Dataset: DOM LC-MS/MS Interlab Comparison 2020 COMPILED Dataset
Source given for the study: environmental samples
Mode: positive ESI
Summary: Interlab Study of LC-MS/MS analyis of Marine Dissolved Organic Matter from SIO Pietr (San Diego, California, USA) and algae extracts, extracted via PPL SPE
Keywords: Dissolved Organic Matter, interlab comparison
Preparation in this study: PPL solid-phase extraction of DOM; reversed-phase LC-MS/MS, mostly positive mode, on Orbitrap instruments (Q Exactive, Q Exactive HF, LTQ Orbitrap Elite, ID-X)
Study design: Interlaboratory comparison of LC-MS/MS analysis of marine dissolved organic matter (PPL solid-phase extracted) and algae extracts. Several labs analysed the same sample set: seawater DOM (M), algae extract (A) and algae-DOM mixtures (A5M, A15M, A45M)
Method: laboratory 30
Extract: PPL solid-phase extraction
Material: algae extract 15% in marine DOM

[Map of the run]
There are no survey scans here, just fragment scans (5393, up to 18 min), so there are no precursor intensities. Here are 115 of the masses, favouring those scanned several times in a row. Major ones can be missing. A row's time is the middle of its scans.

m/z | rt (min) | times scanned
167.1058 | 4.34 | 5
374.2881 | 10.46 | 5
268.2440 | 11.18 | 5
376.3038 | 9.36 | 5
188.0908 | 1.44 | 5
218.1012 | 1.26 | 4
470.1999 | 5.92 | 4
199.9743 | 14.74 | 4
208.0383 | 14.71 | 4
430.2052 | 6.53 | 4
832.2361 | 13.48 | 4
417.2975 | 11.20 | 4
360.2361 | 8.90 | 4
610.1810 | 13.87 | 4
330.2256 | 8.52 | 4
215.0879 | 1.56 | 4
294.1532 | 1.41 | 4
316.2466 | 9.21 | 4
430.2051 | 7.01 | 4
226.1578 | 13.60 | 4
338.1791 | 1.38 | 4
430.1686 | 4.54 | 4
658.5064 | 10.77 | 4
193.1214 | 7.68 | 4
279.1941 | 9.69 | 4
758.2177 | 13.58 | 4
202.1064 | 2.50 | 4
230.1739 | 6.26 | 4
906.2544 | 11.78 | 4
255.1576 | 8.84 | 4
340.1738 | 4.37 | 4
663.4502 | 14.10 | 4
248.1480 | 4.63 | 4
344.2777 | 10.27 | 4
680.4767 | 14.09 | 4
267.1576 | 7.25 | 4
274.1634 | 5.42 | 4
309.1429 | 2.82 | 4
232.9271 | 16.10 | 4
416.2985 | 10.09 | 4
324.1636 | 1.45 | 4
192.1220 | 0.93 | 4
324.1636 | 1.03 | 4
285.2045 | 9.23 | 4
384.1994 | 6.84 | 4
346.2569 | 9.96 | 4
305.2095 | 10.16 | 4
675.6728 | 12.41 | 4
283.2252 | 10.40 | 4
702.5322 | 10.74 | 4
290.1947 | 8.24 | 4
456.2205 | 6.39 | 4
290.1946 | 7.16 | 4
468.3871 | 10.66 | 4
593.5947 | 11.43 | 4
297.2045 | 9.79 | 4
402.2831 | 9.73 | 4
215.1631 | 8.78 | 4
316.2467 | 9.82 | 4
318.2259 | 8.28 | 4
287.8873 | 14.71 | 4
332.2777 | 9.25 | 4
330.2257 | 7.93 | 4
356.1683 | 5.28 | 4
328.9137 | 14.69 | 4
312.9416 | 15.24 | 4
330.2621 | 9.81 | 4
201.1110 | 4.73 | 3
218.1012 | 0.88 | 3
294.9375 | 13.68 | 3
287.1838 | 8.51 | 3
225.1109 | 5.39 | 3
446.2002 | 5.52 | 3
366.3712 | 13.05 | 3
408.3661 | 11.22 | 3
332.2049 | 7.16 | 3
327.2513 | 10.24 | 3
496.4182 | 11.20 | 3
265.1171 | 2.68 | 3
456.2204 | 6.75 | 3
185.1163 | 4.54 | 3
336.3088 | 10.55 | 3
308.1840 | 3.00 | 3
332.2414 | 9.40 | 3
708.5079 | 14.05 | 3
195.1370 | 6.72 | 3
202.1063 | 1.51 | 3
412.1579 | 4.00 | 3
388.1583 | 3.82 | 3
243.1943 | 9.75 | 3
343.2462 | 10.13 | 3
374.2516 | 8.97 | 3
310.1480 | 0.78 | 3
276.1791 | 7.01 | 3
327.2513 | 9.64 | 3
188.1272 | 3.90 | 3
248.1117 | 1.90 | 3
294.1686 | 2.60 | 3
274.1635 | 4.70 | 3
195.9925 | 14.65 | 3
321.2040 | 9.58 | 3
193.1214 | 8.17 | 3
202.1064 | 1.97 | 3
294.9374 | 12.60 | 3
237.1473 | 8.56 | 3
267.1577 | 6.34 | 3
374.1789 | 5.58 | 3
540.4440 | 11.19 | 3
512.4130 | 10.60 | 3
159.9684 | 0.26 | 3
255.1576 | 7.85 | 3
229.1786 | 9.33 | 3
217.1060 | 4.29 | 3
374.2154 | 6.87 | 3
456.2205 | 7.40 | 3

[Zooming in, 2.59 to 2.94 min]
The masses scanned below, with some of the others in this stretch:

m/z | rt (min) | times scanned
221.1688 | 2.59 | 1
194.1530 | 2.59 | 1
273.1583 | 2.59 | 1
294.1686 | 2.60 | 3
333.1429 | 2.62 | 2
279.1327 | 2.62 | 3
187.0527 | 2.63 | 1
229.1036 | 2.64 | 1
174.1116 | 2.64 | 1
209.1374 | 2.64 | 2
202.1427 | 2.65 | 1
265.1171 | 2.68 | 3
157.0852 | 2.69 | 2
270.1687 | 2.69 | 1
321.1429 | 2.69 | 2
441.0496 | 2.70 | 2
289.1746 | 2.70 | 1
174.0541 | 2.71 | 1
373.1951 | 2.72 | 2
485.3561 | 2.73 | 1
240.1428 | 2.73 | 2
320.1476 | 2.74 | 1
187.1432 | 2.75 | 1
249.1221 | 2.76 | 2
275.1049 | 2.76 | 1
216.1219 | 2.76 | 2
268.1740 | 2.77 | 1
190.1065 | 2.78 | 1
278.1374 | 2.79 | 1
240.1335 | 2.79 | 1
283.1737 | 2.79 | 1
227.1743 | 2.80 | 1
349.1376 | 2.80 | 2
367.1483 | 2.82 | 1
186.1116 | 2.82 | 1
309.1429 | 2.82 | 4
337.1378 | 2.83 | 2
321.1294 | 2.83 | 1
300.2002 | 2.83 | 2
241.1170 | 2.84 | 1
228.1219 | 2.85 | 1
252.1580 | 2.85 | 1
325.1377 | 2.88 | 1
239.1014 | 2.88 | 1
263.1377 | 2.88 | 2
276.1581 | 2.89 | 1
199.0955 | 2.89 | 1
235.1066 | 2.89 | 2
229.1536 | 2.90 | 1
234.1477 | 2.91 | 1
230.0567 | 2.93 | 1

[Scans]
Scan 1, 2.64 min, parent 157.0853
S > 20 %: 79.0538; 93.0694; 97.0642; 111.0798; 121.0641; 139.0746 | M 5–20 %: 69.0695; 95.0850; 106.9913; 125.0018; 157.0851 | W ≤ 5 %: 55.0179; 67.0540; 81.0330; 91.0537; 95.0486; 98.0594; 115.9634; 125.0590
Composition C8H13O3+; not identified further.
Annotated peaks: 67.0540: C5H7+; 69.0695: C5H9+; 79.0538: C6H7+; 93.0694: C7H9+; 95.0850: C7H11+; 97.0642: C6H9O+; 111.0798: C7H11O+; 121.0641: C8H9O+; 125.0590: C7H9O2+; 139.0746: C8H11O2+; 157.0851: C8H13O3+ (precursor)

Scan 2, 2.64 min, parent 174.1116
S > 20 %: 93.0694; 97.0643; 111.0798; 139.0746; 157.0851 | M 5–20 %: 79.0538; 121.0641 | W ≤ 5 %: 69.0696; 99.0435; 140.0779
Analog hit: gamma-Octanolactone | CCCCC1CCC(=O)O1 | [M+NH4]+ | delta +13.9793 | +O -H2. Ion C8H16NO3+, neutral C8H12O3. Probably CH2 oxidized to a carbonyl; the site is not known. The scaffold is a hypothesis.
Annotated peaks: 69.0696: C5H9+; 79.0538: C6H7+; 97.0643: C6H9O+; 99.0435: C5H7O2+; 111.0798: C7H11O+; 121.0641: C8H9O+; 139.0746: C8H11O2+; 157.0851: C8H13O3+

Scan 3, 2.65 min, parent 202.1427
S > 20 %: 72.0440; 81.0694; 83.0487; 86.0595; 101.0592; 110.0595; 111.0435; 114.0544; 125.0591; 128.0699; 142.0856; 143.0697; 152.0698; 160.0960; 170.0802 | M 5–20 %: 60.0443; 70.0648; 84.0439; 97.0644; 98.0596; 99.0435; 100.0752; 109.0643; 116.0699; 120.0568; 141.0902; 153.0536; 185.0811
C10H20NO3+; most likely C10H19NO3 as [M+H]+. No structure assigned.
Annotated peaks: 60.0443: C2H6NO+; 70.0648: C4H8N+; 72.0440: C3H6NO+; 81.0694: C6H9+; 83.0487: C5H7O+; 84.0439: C4H6NO+; 86.0595: C4H8NO+; 97.0644: C6H9O+; 98.0596: C5H8NO+; 99.0435: C5H7O2+; 100.0752: C5H10NO+; 101.0592: C5H9O2+; 109.0643: C7H9O+; 110.0595: C6H8NO+; 111.0435: C6H7O2+; 114.0544: C5H8NO2+; 116.0699: C5H10NO2+; 120.0568: C8H8O+•; 125.0591: C7H9O2+; 128.0699: C6H10NO2+; 141.0902: C8H13O2+; 142.0856: C7H12NO2+; 143.0697: C7H11O3+; 160.0960: C7H14NO3+

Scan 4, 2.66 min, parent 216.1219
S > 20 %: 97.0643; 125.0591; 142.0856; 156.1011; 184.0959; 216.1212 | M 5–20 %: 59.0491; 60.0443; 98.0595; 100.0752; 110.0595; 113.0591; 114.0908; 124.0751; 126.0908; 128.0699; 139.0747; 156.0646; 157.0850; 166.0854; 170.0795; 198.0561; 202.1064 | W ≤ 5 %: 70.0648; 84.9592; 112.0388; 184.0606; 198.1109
Composition C10H18NO4+; not identified further.
Annotated peaks: 59.0491: C3H7O+; 60.0443: C2H6NO+; 70.0648: C4H8N+; 97.0643: C6H9O+; 98.0595: C5H8NO+; 100.0752: C5H10NO+; 110.0595: C6H8NO+; 112.0388: C5H6NO2+; 113.0591: C6H9O2+; 114.0908: C6H12NO+; 124.0751: C7H10NO+; 125.0591: C7H9O2+; 126.0908: C7H12NO+; 128.0699: C6H10NO2+; 139.0747: C8H11O2+; 142.0856: C7H12NO2+; 156.0646: C7H10NO3+; 156.1011: C8H14NO2+; 157.0850: C8H13O3+; 166.0854: C9H12NO2+; 170.0795: C8H12NO3+; 184.0959: C9H14NO3+; 198.1109: C10H16NO3+; 202.1064: C9H16NO4+; 216.1212: C10H18NO4+ (precursor)

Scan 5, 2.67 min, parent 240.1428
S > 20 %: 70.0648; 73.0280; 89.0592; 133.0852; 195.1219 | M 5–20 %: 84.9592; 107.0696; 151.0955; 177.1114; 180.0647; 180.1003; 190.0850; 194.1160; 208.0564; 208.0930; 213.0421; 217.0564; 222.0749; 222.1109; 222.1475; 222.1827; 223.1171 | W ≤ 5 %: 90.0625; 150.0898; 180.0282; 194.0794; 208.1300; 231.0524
Composition C9H22NO6+; not identified further. Class: Carboxylic acids and derivatives.
Annotated peaks: 73.0280: C3H5O2+; 89.0592: C4H9O2+; 107.0696: C4H11O3+; 133.0852: C6H13O3+; 150.0898: C9H12NO+; 151.0955: C6H15O4+; 177.1114: C8H17O4+; 195.1219: C8H19O5+; 223.1171: C9H19O6+

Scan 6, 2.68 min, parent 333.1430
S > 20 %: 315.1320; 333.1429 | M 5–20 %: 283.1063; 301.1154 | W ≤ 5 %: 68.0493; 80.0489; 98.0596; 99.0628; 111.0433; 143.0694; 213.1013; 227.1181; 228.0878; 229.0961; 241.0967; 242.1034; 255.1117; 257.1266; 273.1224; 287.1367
C17H21N2O5+; most likely C17H20N2O5 as [M+H]+. No structure assigned.
Annotated peaks: 98.0596: C5H8NO+; 229.0961: C13H13N2O2+; 241.0967: C14H13N2O2+; 255.1117: C15H15N2O2+; 283.1063: C16H15N2O3+; 287.1367: C16H19N2O3+; 315.1320: C17H19N2O4+; 333.1429: C17H21N2O5+ (precursor)

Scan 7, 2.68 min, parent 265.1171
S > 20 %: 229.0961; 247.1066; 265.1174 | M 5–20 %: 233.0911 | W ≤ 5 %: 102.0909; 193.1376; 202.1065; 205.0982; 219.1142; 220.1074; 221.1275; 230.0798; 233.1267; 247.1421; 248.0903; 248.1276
C13H17N2O4+; most likely C13H16N2O4 as [M+H]+. No structure assigned.
Annotated peaks: 229.0961: C13H13N2O2+; 233.0911: C12H13N2O3+; 247.1066: C13H15N2O3+; 248.0903: C13H14NO4+; 265.1174: C13H17N2O4+ (precursor)

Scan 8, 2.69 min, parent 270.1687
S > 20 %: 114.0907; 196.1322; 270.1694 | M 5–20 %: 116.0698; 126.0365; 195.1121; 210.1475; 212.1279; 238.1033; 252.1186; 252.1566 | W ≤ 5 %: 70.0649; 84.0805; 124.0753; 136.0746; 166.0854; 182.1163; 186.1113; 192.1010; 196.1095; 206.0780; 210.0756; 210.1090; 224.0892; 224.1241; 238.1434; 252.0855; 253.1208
Composition C14H24NO4+; not identified further.
Annotated peaks: 84.0805: C5H10N+; 114.0907: C6H12NO+; 116.0698: C5H10NO2+; 196.1322: C11H18NO2+; 210.1475: C12H20NO2+; 212.1279: C11H18NO3+; 270.1694: C14H24NO4+ (precursor)

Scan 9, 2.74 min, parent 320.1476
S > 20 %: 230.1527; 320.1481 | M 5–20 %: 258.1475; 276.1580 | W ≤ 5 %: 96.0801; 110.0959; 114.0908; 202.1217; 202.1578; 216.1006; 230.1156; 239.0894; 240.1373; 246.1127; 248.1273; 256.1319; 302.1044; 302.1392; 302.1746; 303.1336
C17H22NO5+; most likely C17H21NO5 as [M+H]+. No structure assigned.
Annotated peaks: 114.0908: C6H12NO+; 202.1217: C13H16NO+; 202.1578: C14H20N+; 230.1527: C15H20NO+; 240.1373: C16H18NO+; 256.1319: C16H18NO2+; 258.1475: C16H20NO2+; 276.1580: C16H22NO3+; 320.1481: C17H22NO5+ (precursor)

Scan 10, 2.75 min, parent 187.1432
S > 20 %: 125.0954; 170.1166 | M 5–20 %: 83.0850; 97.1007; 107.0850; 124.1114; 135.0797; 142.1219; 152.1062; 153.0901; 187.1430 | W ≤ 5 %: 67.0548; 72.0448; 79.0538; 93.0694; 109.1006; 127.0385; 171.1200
Composition C9H19N2O2+; not identified further.
Annotated peaks: 83.0850: C6H11+; 97.1007: C7H13+; 107.0850: C8H11+; 124.1114: C8H14N+; 125.0954: C8H13O+; 142.1219: C8H16NO+; 152.1062: C9H14NO+; 170.1166: C9H16NO2+; 187.1430: C9H19N2O2+ (precursor)
Chance of each structure for C9H18N2O2 [M+H]+: nonanediamide, NC(=O)CCCCCCCC(N)=O (37%); none of these (63%)

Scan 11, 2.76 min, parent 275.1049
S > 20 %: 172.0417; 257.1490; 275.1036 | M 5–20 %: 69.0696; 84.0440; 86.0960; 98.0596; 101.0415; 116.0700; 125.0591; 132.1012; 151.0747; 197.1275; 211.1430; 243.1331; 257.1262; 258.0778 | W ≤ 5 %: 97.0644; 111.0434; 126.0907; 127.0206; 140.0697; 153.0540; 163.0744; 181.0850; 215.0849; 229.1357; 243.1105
Ion formula probably C11H19N2O4S+.
Annotated peaks: 69.0696: C5H9+; 84.0440: C4H6NO+; 86.0960: C5H12N+; 98.0596: C5H8NO+; 101.0415: C5H9S+; 111.0434: C6H7O2+; 116.0700: C5H10NO2+; 125.0591: C7H9O2+; 132.1012: C6H14NO2+; 140.0697: C7H10NO2+; 151.0747: C9H11O2+; 172.0417: C7H10NO2S+; 181.0850: C10H13O3+; 197.1275: C10H17N2O2+; 211.1430: C11H19N2O2+; 243.1331: C11H19N2O4+; 258.0778: C11H16NO4S+; 275.1036: C11H19N2O4S+ (precursor)

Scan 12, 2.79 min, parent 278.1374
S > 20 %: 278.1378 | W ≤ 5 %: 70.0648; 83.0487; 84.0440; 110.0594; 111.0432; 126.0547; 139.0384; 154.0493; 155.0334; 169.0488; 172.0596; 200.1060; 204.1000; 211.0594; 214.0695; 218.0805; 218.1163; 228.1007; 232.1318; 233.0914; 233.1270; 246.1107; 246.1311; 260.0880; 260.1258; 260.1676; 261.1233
Composition C15H20NO4+; not identified further.
Annotated peaks: 70.0648: C4H8N+; 83.0487: C5H7O+; 84.0440: C4H6NO+; 110.0594: C6H8NO+; 111.0432: C6H7O2+; 126.0547: C6H8NO2+; 139.0384: C7H7O3+; 154.0493: C7H8NO3+; 155.0334: C7H7O4+; 169.0488: C8H9O4+; 172.0596: C7H10NO4+; 200.1060: C13H14NO+; 204.1000: C12H14NO2+; 218.0805: C12H12NO3+; 218.1163: C13H16NO2+; 228.1007: C14H14NO2+; 232.1318: C14H18NO2+; 246.1107: C14H16NO3+; 260.1258: C15H18NO3+; 278.1378: C15H20NO4+ (precursor)

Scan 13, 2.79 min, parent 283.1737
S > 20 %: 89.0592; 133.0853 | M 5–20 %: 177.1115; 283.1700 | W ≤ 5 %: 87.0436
Neutral formula C12H26O7 ([M+H]+); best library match Hexaethylene glycol, SMILES OCCOCCOCCOCCOCCOCCO. Regioisomers cannot be ruled out by MS2. Compound class: Organic oxygen compounds / Organooxygen compounds.
Annotated peaks: 87.0436: C4H7O2+; 89.0592: C4H9O2+ (*CCOCCO); 133.0853: C6H13O3+ (*CCOCCOCCO); 177.1115: C8H17O4+ (*CCOCCOCCOCCO)

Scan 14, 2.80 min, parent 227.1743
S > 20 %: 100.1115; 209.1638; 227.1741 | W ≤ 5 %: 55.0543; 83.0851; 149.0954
Composition C12H23N2O2+; not identified further.
Annotated peaks: 83.0851: C6H11+; 100.1115: C6H14N+; 209.1638: C12H21N2O+; 227.1741: C12H23N2O2+ (precursor)

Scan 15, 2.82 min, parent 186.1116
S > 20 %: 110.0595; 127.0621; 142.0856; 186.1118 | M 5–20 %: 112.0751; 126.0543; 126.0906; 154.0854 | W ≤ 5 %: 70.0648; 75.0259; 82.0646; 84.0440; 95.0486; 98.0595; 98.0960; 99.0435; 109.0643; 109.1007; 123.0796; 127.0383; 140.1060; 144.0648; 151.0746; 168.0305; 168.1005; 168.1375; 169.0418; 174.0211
Composition C9H16NO3+; not identified further.
Annotated peaks: 109.1007: C8H13+; 110.0595: C6H8NO+; 112.0751: C6H10NO+; 126.0543: C6H8NO2+; 126.0906: C7H12NO+; 142.0856: C7H12NO2+; 144.0648: C6H10NO3+; 154.0854: C8H12NO2+; 186.1118: C9H16NO3+ (precursor)

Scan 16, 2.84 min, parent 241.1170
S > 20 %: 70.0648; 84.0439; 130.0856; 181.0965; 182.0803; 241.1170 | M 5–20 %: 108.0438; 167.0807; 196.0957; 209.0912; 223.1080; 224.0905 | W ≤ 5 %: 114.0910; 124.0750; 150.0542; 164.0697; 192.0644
Composition C11H17N2O4+; not identified further. Class: Carboxylic acids and derivatives.
Annotated peaks: 70.0648: C4H8N+; 84.0439: C4H6NO+; 108.0438: C6H6NO+; 130.0856: C6H12NO2+; 150.0542: C8H8NO2+; 164.0697: C9H10NO2+; 167.0807: C8H11N2O2+; 181.0965: C9H13N2O2+; 182.0803: C9H12NO3+; 196.0957: C10H14NO3+; 209.0912: C10H13N2O3+; 224.0905: C11H14NO4+; 241.1170: C11H17N2O4+ (precursor)
Chance of each structure for C11H16N2O4 [M+H]+: COC(=O)C1CCCN1C(=O)C1CCC(=O)N1 (in silico) (13%); none of these (87%)

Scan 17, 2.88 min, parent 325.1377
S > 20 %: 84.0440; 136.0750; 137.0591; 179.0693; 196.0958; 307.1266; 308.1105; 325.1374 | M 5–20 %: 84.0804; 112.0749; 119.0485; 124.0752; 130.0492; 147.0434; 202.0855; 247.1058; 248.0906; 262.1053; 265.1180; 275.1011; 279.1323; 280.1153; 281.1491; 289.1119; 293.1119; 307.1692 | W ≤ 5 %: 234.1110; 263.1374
Level 3: related to the [M+H]+ ion of Glutamyltyrosine, NC(CCC(=O)NC(Cc1ccc(O)cc1)C(=O)O)C(=O)O, with +CH2 (+14.0157 Da). That gives C15H20N2O6 ([M+H]+). Treat the relationship as a lead only.
Annotated peaks: 84.0440: C4H6NO+; 119.0485: C8H7O+; 130.0492: C5H8NO3+; 136.0750: C8H10NO+; 137.0591: C8H9O2+; 147.0434: C9H7O2+; 179.0693: C10H11O3+; 196.0958: C10H14NO3+; 202.0855: C12H12NO2+; 248.0906: C13H14NO4+; 262.1053: C14H16NO4+; 293.1119: C14H17N2O5+; 307.1266: C15H19N2O5+; 308.1105: C15H18NO6+; 325.1374: C15H21N2O6+ (precursor)

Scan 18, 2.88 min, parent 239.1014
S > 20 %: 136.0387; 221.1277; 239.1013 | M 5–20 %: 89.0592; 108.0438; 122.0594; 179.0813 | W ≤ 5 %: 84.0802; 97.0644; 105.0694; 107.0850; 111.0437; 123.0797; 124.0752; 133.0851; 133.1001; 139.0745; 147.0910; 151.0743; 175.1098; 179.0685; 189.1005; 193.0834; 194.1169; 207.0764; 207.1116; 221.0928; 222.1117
C11H15N2O4+; most likely C11H14N2O4 as [M+H]+. No structure assigned.
Annotated peaks: 84.0802: C5H10N+; 89.0592: C4H9O2+; 97.0644: C6H9O+; 105.0694: C8H9+; 107.0850: C8H11+; 108.0438: C6H6NO+; 111.0437: C6H7O2+; 122.0594: C7H8NO+; 123.0797: C8H11O+; 124.0752: C7H10NO+; 133.1001: C10H13+; 136.0387: C7H6NO2+; 139.0745: C8H11O2+; 147.0910: C9H11N2+; 151.0743: C9H11O2+; 179.0685: C10H11O3+; 179.0813: C9H11N2O2+; 239.1013: C11H15N2O4+ (precursor)

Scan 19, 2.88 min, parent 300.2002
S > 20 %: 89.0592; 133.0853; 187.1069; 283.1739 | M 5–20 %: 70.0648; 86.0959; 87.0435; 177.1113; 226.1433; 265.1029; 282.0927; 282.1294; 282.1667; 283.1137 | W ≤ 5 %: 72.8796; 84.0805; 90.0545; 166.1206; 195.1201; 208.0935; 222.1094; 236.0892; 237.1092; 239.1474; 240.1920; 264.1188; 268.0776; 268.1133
Elutes with scan 13, and together they fit one molecule, C12H26O7, as [M+H]+ there and [M+NH4]+ here. Hexaethylene glycol, OCCOCCOCCOCCOCCOCCO; C12H26O7, [M+NH4]+. No standard was run. Class: Organooxygen compounds.
Annotated peaks: 87.0435: C4H7O2+; 89.0592: C4H9O2+ (*CCOCCO); 133.0853: C6H13O3+ (*CCOCCOCCO); 283.1739: C12H27O7+
Chance of each structure for C12H26O7 [M+NH4]+: Hexaethylene glycol, OCCOCCOCCOCCOCCOCCO (90%); none of these (10%)

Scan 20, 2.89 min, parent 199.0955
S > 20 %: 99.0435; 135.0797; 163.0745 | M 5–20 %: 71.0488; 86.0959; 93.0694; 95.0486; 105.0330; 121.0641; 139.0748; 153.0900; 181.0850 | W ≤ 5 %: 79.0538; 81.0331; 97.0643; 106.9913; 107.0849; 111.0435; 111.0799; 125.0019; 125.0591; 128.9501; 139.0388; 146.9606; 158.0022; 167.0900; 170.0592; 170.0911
Composition C10H15O4+; not identified further.
Annotated peaks: 71.0488: C4H7O+; 93.0694: C7H9+; 95.0486: C6H7O+; 97.0643: C6H9O+; 99.0435: C5H7O2+; 105.0330: C7H5O+; 121.0641: C8H9O+; 135.0797: C9H11O+; 139.0748: C8H11O2+; 153.0900: C9H13O2+; 163.0745: C10H11O2+; 181.0850: C10H13O3+

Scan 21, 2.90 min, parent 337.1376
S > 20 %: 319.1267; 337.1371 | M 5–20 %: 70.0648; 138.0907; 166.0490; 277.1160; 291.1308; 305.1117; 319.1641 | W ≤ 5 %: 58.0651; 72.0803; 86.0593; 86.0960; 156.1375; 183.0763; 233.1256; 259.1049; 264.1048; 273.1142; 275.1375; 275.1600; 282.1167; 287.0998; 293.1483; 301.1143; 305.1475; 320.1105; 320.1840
Composition C16H21N2O6+; not identified further.
Annotated peaks: 58.0651: C3H8N+; 70.0648: C4H8N+; 72.0803: C4H10N+; 86.0593: C4H8NO+; 86.0960: C5H12N+; 138.0907: C8H12NO+; 166.0490: C8H8NO3+; 183.0763: C8H11N2O3+; 275.1375: C15H19N2O3+; 277.1160: C14H17N2O4+; 293.1483: C15H21N2O4+; 305.1117: C15H17N2O5+; 319.1267: C16H19N2O5+; 320.1105: C16H18NO6+; 337.1371: C16H21N2O6+ (precursor)

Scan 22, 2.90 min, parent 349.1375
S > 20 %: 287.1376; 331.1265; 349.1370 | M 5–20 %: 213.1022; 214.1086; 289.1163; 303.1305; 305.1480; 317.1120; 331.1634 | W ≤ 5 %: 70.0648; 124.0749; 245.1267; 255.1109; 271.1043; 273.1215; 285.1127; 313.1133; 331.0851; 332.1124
C17H21N2O6+; most likely C17H20N2O6 as [M+H]+. No structure assigned.
Annotated peaks: 287.1376: C16H19N2O3+; 289.1163: C15H17N2O4+; 305.1480: C16H21N2O4+; 317.1120: C16H17N2O5+; 331.1265: C17H19N2O5+; 349.1370: C17H21N2O6+ (precursor)

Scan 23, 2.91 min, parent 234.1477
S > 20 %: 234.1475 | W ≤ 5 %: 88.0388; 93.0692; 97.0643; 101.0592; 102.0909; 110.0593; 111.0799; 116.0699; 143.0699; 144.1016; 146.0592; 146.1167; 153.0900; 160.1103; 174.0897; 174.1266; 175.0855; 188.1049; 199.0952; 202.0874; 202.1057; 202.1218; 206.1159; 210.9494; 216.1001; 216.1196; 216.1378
Composition C14H20NO2+; not identified further.
Annotated peaks: 88.0388: C3H6NO2+; 93.0692: C7H9+; 97.0643: C6H9O+; 101.0592: C5H9O2+; 102.0909: C5H12NO+; 110.0593: C6H8NO+; 111.0799: C7H11O+; 116.0699: C5H10NO2+; 144.1016: C7H14NO2+; 146.0592: C9H8NO+; 146.1167: C7H16NO2+; 153.0900: C9H13O2+; 160.1103: C11H14N+; 174.0897: C11H12NO+; 174.1266: C12H16N+; 202.1218: C13H16NO+; 206.1159: C12H16NO2+; 216.1378: C14H18NO+; 234.1475: C14H20NO2+ (precursor)

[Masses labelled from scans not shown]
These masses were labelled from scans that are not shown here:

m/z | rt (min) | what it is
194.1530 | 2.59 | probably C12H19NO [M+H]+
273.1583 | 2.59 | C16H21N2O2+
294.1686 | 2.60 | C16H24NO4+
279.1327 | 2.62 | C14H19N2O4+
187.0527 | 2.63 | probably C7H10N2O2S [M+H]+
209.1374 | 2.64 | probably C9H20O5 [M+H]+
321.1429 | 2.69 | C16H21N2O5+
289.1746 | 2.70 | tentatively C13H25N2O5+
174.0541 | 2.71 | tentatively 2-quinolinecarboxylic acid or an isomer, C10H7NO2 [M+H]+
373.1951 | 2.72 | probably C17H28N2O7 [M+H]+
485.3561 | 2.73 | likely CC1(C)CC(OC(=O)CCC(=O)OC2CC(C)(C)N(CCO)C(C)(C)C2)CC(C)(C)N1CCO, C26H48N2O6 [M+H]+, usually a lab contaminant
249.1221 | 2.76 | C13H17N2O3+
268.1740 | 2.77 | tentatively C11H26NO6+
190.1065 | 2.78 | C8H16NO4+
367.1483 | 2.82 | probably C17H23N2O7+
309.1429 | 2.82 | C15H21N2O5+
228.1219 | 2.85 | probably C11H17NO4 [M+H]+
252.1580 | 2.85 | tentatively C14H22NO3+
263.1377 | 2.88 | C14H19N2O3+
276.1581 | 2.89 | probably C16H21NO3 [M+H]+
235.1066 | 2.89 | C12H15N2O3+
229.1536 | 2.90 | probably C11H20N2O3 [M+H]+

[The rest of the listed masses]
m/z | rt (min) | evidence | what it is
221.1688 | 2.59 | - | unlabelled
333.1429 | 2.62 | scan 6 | probably C17H20N2O5 [M+H]+
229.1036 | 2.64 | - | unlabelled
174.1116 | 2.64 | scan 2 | probably C8H12O3 [M+NH4]+
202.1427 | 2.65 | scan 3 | probably C10H19NO3 [M+H]+
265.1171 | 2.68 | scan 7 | probably C13H16N2O4 [M+H]+
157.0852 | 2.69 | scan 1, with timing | probably [M+H]+ of the molecule that gives 174.1116 (C8H12O3)
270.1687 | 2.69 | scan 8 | C14H24NO4+
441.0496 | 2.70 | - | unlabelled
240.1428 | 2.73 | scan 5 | C9H22NO6+, in a PEG-type series, so probably a contaminant
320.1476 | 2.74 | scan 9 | probably C17H21NO5 [M+H]+
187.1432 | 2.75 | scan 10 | C9H19N2O2+
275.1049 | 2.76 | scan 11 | tentatively C11H19N2O4S+
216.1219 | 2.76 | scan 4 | C10H18NO4+
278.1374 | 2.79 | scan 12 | C15H20NO4+
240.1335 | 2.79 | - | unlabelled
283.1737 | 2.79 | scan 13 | putatively Hexaethylene glycol, C12H26O7 [M+H]+, usually a lab contaminant
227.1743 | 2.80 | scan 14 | C12H23N2O2+
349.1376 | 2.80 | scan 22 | probably C17H20N2O6 [M+H]+
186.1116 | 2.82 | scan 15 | C9H16NO3+
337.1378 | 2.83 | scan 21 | C16H21N2O6+
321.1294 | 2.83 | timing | probably [M+K]+ of the molecule that gives 283.1737 (putatively Hexaethylene glycol), usually a lab contaminant
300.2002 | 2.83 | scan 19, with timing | probably [M+NH4]+ of the molecule that gives 283.1737 (putatively Hexaethylene glycol), usually a lab contaminant
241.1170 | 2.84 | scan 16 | C11H17N2O4+
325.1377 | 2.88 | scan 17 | probably C15H20N2O6 [M+H]+
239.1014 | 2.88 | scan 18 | probably C11H14N2O4 [M+H]+
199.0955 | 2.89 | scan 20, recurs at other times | C10H15O4+ (perhaps background, or a peak's tail)
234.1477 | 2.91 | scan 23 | C14H20NO2+
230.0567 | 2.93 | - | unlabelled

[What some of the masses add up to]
- At 2.64 min, 2 masses probably come from one molecule, C8H12O3: 174.1116 [M+NH4]+ and 157.0852 [M+H]+.
- At 2.79 min, 3 masses probably come from one molecule, putatively Hexaethylene glycol (C12H26O7), usually a lab contaminant: 283.1737 [M+H]+, 300.2002 [M+NH4]+ and 321.1294 [M+K]+.